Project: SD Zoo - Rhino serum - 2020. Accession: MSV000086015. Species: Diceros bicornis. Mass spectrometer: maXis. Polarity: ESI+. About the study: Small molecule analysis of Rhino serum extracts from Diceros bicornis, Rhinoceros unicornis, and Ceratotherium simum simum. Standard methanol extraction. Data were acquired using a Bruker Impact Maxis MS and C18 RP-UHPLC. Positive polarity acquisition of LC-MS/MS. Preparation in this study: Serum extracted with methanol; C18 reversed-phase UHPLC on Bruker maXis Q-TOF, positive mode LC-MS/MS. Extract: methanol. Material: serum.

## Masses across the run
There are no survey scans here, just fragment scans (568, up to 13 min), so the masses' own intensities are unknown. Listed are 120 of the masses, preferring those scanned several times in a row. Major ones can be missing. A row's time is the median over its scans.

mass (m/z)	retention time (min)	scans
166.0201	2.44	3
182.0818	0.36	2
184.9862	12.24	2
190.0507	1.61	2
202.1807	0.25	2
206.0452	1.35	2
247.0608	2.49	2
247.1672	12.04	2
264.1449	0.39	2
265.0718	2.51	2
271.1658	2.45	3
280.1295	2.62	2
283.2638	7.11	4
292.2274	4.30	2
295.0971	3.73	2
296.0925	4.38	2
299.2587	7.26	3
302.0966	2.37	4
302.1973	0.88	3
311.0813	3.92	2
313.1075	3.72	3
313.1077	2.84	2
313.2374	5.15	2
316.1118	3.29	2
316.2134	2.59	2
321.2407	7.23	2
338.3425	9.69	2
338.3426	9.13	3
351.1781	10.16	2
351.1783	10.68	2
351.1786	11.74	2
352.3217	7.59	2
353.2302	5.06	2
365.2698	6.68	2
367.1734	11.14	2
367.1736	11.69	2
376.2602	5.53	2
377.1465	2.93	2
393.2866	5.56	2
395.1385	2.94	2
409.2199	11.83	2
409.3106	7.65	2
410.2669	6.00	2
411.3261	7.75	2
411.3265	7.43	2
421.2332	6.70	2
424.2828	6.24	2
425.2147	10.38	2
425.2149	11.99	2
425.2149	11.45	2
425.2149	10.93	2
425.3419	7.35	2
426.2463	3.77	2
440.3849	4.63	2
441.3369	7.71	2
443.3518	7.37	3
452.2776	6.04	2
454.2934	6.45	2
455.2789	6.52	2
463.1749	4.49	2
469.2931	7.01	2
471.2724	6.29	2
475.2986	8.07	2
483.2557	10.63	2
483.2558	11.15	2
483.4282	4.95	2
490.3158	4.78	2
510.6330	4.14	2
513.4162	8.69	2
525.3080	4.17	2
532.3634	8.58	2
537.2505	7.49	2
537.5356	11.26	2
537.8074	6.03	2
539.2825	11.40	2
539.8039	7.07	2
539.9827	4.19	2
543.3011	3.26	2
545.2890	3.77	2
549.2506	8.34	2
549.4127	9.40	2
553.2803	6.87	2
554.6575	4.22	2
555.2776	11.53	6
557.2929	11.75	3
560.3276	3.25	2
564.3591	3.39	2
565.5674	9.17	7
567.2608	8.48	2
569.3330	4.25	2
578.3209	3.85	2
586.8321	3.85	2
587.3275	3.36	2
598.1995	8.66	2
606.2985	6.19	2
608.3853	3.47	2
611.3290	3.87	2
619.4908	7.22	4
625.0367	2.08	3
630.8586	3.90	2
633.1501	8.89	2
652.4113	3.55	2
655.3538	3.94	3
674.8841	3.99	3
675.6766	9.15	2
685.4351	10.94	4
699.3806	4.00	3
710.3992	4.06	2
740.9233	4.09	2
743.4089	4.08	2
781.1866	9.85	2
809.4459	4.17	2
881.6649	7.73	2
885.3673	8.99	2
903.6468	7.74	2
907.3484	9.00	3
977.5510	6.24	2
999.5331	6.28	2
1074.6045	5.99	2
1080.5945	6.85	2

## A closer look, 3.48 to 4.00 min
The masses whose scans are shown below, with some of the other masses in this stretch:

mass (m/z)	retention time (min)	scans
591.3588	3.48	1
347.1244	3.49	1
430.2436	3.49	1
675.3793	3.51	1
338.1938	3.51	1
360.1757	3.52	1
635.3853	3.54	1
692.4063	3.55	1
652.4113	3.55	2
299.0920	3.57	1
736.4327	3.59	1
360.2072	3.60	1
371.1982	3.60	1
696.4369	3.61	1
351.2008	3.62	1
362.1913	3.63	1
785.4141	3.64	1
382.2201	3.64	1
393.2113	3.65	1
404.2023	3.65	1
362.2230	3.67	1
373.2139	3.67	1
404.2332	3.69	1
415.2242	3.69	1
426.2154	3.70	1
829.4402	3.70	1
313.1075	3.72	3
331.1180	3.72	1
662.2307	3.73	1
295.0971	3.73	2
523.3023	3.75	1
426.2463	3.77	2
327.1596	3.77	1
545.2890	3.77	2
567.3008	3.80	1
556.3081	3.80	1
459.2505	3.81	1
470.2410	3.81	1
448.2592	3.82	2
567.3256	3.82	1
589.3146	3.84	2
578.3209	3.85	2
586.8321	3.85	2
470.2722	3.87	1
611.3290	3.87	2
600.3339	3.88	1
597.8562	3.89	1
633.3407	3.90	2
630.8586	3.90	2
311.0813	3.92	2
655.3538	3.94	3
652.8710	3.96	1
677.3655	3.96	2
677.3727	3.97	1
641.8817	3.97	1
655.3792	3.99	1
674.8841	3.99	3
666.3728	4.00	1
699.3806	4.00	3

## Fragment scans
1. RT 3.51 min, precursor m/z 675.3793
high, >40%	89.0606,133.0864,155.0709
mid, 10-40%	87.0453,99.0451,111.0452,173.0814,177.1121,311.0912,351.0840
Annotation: Ion formula probably C30H59O16+. This ion alone may not settle the call.
Fragment ions: m/z 87.0453 C4H7O2+ | m/z 89.0606 C4H9O2+ | m/z 99.0451 C5H7O2+ | m/z 111.0452 C6H7O2+ | m/z 133.0864 C6H13O3+ | m/z 155.0709 C8H11O3+ | m/z 173.0814 C8H13O4+

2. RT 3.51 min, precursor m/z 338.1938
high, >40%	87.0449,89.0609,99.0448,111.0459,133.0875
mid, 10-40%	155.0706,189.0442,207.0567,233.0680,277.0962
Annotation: Ion formula probably C16H29NNaO5+. This ion alone may not settle the call.

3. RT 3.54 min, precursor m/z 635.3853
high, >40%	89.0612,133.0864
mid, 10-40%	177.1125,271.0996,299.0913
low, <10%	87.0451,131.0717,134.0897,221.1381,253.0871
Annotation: [M+H]+ of C28H58O15; best candidate, uncertain: HO-PEG14-OH, OCCOCCOCCOCCOCCOCCOCCOCCOCCOCCOCCOCCOCCOCCO. This ion alone may not settle the call.
Fragment ions: m/z 87.0451 C4H7O2+ | m/z 131.0717 C6H11O3+ | m/z 133.0864 C6H13O3+ | m/z 177.1125 C8H17O4+ | m/z 253.0871 C16H13O3+

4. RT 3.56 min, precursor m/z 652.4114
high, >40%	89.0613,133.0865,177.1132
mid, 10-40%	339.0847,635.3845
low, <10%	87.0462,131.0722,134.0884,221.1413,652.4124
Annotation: Elutes with scan 3, and together they fit one molecule, C28H58O15, as [M+H]+ there and [M+NH4]+ here. So this ion is probably C28H62NO15+.
Ranked candidates for C28H58O15 [M+NH4]+: HO-PEG14-OH, OCCOCCOCCOCCOCCOCCOCCOCCOCCOCCOCCOCCOCCOCCO, p=0.47 | none of these, p=0.53
Fragment ions: m/z 133.0865 C6H13O3+ | m/z 177.1132 C8H17O4+ | m/z 652.4124 C28H62NO15+ precursor

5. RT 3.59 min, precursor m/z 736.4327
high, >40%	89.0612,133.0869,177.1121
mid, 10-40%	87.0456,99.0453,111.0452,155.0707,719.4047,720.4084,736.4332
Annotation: Ion formula probably C32H66NO17+.
Fragment ions: m/z 99.0453 C5H7O2+ | m/z 111.0452 C6H7O2+ | m/z 133.0869 C6H13O3+ | m/z 155.0707 C8H11O3+ | m/z 736.4332 C32H66NO17+ precursor

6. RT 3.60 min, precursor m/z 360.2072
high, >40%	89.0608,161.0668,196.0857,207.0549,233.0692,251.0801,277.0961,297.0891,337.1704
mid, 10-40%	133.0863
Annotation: Small ions: 89.0608 C4H9O2+.

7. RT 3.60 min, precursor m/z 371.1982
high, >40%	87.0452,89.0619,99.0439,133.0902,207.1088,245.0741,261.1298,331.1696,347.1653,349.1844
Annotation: Small ions: 87.0452 C4H7O2+.

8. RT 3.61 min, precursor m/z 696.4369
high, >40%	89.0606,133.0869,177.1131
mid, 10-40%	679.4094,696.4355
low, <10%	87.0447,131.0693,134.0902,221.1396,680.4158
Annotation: Likely HO-PEG15-OH, OCCOCCOCCOCCOCCOCCOCCOCCOCCOCCOCCOCCOCCOCCOCCO (C30H62O16, [M+NH4]+). Class: Organooxygen compounds.
Ranked candidates for C30H62O16 [M+NH4]+: HO-PEG15-OH, OCCOCCOCCOCCOCCOCCOCCOCCOCCOCCOCCOCCOCCOCCOCCO, p=0.74 | none of these, p=0.26
Fragment ions: m/z 87.0447 C4H7O2+ | m/z 89.0606 C4H9O2+ (*CCOCCO) | m/z 133.0869 C6H13O3+ (*CCOCCOCCO) | m/z 177.1131 C8H17O4+ (*CCOCCOCCOCCO) | m/z 221.1396 C10H21O5+ (*CCOCCOCCOCCOCCO) | m/z 696.4355 C30H66NO16+ precursor

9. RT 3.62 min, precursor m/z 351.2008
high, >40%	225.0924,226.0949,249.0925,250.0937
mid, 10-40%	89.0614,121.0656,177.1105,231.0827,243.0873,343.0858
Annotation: Small ions: 121.0656 C8H9O+.

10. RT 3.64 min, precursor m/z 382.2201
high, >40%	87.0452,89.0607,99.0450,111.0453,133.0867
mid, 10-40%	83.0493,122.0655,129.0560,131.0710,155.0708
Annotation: Small ions: 133.0867 C6H13O3+, 129.0560 C6H9O3+, 111.0453 C6H7O2+, 99.0450 C5H7O2+, 89.0607 C4H9O2+, 87.0452 C4H7O2+.

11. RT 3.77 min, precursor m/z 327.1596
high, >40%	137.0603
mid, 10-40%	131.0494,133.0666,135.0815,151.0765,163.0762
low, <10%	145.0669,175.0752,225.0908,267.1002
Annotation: Composition C20H23O4+; not identified further.
Fragment ions: m/z 131.0494 C9H7O+ | m/z 135.0815 C9H11O+ | m/z 137.0603 C8H9O2+ | m/z 151.0765 C9H11O2+ | m/z 163.0762 C10H11O2+

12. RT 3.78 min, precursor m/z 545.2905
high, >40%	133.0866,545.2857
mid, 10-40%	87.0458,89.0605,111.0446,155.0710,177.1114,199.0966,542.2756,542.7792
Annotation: Small ions: 89.0605 C4H9O2+.

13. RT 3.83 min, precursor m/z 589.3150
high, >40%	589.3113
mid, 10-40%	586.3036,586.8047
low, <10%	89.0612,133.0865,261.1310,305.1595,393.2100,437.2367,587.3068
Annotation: Unassigned.

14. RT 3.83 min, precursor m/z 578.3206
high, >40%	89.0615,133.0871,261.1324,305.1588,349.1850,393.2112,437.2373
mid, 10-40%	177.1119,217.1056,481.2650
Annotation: Small ions: 133.0871 C6H13O3+.

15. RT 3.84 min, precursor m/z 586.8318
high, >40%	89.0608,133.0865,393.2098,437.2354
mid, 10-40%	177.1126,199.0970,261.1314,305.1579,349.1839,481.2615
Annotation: Small ions: 89.0608 C4H9O2+.

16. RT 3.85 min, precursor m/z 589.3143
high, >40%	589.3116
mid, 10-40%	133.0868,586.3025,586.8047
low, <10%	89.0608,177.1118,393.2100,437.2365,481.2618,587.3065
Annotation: Small ions: 133.0868 C6H13O3+, 89.0608 C4H9O2+.

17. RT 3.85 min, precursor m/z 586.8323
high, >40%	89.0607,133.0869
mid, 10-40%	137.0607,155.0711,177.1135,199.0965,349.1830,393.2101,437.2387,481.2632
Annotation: Small ions: 133.0869 C6H13O3+, 89.0607 C4H9O2+.

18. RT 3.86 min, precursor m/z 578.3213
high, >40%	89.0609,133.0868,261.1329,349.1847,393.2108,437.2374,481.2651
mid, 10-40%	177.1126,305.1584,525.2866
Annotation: Small ions: 133.0868 C6H13O3+, 89.0609 C4H9O2+.

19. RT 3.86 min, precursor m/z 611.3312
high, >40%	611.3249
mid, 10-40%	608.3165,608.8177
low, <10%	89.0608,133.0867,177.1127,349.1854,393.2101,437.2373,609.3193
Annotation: Small ions: 133.0867 C6H13O3+, 89.0608 C4H9O2+.

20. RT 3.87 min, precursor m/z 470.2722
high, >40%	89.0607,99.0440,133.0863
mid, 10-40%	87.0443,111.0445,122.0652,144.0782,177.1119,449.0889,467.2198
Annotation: Small ions: 89.0607 C4H9O2+, 87.0443 C4H7O2+.

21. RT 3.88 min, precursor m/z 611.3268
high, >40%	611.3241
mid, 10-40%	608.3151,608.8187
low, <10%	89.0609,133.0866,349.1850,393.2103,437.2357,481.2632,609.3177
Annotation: Small ions: 89.0609 C4H9O2+.

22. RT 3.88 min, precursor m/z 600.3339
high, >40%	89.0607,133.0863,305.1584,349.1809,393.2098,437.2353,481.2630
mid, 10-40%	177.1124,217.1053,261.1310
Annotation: Small ions: 89.0607 C4H9O2+.

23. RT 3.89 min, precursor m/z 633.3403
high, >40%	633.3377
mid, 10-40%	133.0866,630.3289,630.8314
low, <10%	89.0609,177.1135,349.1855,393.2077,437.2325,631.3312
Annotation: Small ions: 89.0609 C4H9O2+.

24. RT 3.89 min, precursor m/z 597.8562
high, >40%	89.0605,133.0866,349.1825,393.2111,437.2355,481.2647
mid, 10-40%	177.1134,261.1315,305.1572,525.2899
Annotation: Small ions: 89.0605 C4H9O2+.

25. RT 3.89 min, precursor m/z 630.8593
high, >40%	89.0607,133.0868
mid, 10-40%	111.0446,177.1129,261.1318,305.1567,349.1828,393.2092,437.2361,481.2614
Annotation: Small ions: 133.0868 C6H13O3+, 89.0607 C4H9O2+.

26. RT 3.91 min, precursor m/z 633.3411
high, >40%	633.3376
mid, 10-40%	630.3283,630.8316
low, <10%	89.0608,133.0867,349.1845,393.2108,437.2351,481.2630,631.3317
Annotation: Small ions: 133.0867 C6H13O3+, 89.0608 C4H9O2+.

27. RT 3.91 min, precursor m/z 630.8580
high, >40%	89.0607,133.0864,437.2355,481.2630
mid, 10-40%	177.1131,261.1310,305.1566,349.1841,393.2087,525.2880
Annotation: Small ions: 89.0607 C4H9O2+.

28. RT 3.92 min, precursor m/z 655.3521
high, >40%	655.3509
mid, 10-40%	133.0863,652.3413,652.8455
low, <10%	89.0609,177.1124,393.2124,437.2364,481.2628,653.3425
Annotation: Small ions: 89.0609 C4H9O2+.

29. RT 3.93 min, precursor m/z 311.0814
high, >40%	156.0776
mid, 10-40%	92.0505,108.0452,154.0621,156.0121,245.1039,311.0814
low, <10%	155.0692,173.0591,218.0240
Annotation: Likely Sulfadimethoxine, COc1cc(NS(=O)(=O)c2ccc(N)cc2)nc(OC)n1 (C12H14N4O4S, [M+H]+). Class: Benzene and substituted derivatives.
Ranked candidates for C12H14N4O4S [M+H]+: Sulfadimethoxine, COc1cc(NS(=O)(=O)c2ccc(N)cc2)nc(OC)n1, p=0.79 | sulphamoprine, COc1cc(OC)nc(NS(=O)(=O)c2ccc(N)cc2)n1, p=0.09 | Sulfadoxine, COc1ncnc(NS(=O)(=O)c2ccc(N)cc2)c1OC, p=0.05 | none of these, p=0.07
Fragment ions: m/z 92.0505 C6H6N+ (*c1ccc(N)cc1) | m/z 108.0452 C6H6NO+ | m/z 154.0621 C6H8N3O2+ (*Nc1cc(OC)nc(OC)n1) | m/z 156.0121 C6H6NO2S+ (*S(=O)(=O)c1ccc(N)cc1) | m/z 156.0776 C6H10N3O2+ (*Nc1cc(OC)nc(OC)n1) | m/z 218.0240 C6H8N3O4S+ (*S(=O)(=O)Nc1cc(OC)nc(OC)n1) | m/z 245.1039 C12H13N4O2+ (H2O2S lost) | m/z 311.0814 C12H15N4O4S+ precursor

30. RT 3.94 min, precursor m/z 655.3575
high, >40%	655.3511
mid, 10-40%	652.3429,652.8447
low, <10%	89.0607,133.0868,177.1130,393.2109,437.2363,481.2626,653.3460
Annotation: Small ions: 133.0868 C6H13O3+, 89.0607 C4H9O2+.

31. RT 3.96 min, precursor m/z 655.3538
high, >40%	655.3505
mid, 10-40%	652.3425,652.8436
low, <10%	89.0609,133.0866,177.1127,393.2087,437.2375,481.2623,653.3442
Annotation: Small ions: 89.0609 C4H9O2+.

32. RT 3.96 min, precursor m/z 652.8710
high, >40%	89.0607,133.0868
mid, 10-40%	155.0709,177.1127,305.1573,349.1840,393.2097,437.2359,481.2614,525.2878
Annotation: Small ions: 133.0868 C6H13O3+, 89.0607 C4H9O2+.

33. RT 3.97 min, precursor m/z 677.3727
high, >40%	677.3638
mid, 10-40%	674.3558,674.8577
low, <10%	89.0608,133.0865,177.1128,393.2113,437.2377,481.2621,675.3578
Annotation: Small ions: 89.0608 C4H9O2+.

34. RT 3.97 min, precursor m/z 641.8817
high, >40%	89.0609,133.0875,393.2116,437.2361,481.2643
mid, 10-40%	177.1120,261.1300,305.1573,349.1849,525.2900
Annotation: Small ions: 133.0875 C6H13O3+, 89.0609 C4H9O2+.

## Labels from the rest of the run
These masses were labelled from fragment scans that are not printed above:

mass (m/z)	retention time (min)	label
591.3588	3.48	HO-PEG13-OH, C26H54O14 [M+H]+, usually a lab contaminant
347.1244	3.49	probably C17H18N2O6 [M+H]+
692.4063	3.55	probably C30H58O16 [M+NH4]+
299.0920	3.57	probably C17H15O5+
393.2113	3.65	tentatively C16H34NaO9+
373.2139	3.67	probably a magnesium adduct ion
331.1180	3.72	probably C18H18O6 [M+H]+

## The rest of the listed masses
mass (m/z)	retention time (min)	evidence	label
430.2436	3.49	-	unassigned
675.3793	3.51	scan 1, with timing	probably [M+H]+ of the molecule that gives 692.4063 (C30H58O16)
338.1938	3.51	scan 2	tentatively C16H29NNaO5+, in a PEG-type series, so probably a contaminant
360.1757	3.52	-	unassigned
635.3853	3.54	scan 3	tentatively HO-PEG14-OH, C28H58O15 [M+H]+, usually a lab contaminant
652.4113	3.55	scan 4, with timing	probably [M+NH4]+ of the molecule that gives 635.3853 (tentatively HO-PEG14-OH), usually a lab contaminant
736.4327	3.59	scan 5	tentatively C32H66NO17+
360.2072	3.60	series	likely a PEG-type polymer or detergent, in a series 44.026 Da apart in neutral mass
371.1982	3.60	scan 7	unassigned
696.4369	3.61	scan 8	likely HO-PEG15-OH, C30H62O16 [M+NH4]+, usually a lab contaminant
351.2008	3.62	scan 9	unassigned
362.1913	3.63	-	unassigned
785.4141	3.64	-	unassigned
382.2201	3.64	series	likely a PEG-type polymer or detergent, in a series 44.026 Da apart in neutral mass
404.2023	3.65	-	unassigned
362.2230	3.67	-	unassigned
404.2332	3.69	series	likely a PEG-type polymer or detergent, in a series 44.026 Da apart in neutral mass
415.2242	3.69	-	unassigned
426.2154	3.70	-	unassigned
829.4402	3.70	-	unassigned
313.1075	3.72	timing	probably [M+H-H2O]+ of the molecule that gives 331.1180 (C18H18O6)
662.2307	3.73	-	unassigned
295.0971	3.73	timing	probably [M+H-2H2O]+ of the molecule that gives 331.1180 (C18H18O6)
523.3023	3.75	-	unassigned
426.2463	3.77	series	likely a PEG-type polymer or detergent, in a series 44.026 Da apart in neutral mass
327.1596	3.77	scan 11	C20H23O4+
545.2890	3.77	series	likely a PEG-type polymer or detergent, in a series 44.026 Da apart in neutral mass
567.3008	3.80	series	likely a PEG-type polymer or detergent, in a series 44.026 Da apart in neutral mass
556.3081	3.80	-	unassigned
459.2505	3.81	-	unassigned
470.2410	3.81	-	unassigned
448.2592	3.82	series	likely a PEG-type polymer or detergent, in a series 44.026 Da apart in neutral mass
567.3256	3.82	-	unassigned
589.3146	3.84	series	likely a PEG-type polymer or detergent, in a series 44.026 Da apart in neutral mass
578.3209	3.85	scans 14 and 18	unassigned
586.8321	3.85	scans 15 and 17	unassigned
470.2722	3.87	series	likely a PEG-type polymer or detergent, in a series 44.026 Da apart in neutral mass
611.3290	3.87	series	likely a PEG-type polymer or detergent, in a series 44.026 Da apart in neutral mass
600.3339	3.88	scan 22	unassigned
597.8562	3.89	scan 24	unassigned
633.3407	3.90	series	likely a PEG-type polymer or detergent, in a series 44.026 Da apart in neutral mass
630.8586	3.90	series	likely a PEG-type polymer or detergent, in a series 44.026 Da apart in neutral mass
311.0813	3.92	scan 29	likely Sulfadimethoxine, C12H14N4O4S [M+H]+, often an added standard
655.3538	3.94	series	likely a PEG-type polymer or detergent, in a series 44.026 Da apart in neutral mass
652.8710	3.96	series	likely a PEG-type polymer or detergent, in a series 44.026 Da apart in neutral mass
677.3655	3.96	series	likely a PEG-type polymer or detergent, in a series 44.026 Da apart in neutral mass
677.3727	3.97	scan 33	unassigned
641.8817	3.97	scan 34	unassigned
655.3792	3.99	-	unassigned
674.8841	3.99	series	likely a PEG-type polymer or detergent, in a series 44.026 Da apart in neutral mass
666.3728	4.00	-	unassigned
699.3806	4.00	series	likely a PEG-type polymer or detergent, in a series 44.026 Da apart in neutral mass

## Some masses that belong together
- At 3.54 min, 2 masses probably come from one molecule, tentatively HO-PEG14-OH (C28H58O15), usually a lab contaminant: 635.3853 [M+H]+ and 652.4113 [M+NH4]+.
- At 3.55 min, 2 masses probably come from one molecule, C30H58O16: 692.4063 [M+NH4]+ and 675.3793 [M+H]+.
- At 3.72 min, 3 masses probably come from one molecule, C18H18O6: 331.1180 [M+H]+, 313.1075 [M+H-H2O]+ and 295.0971 [M+H-2H2O]+.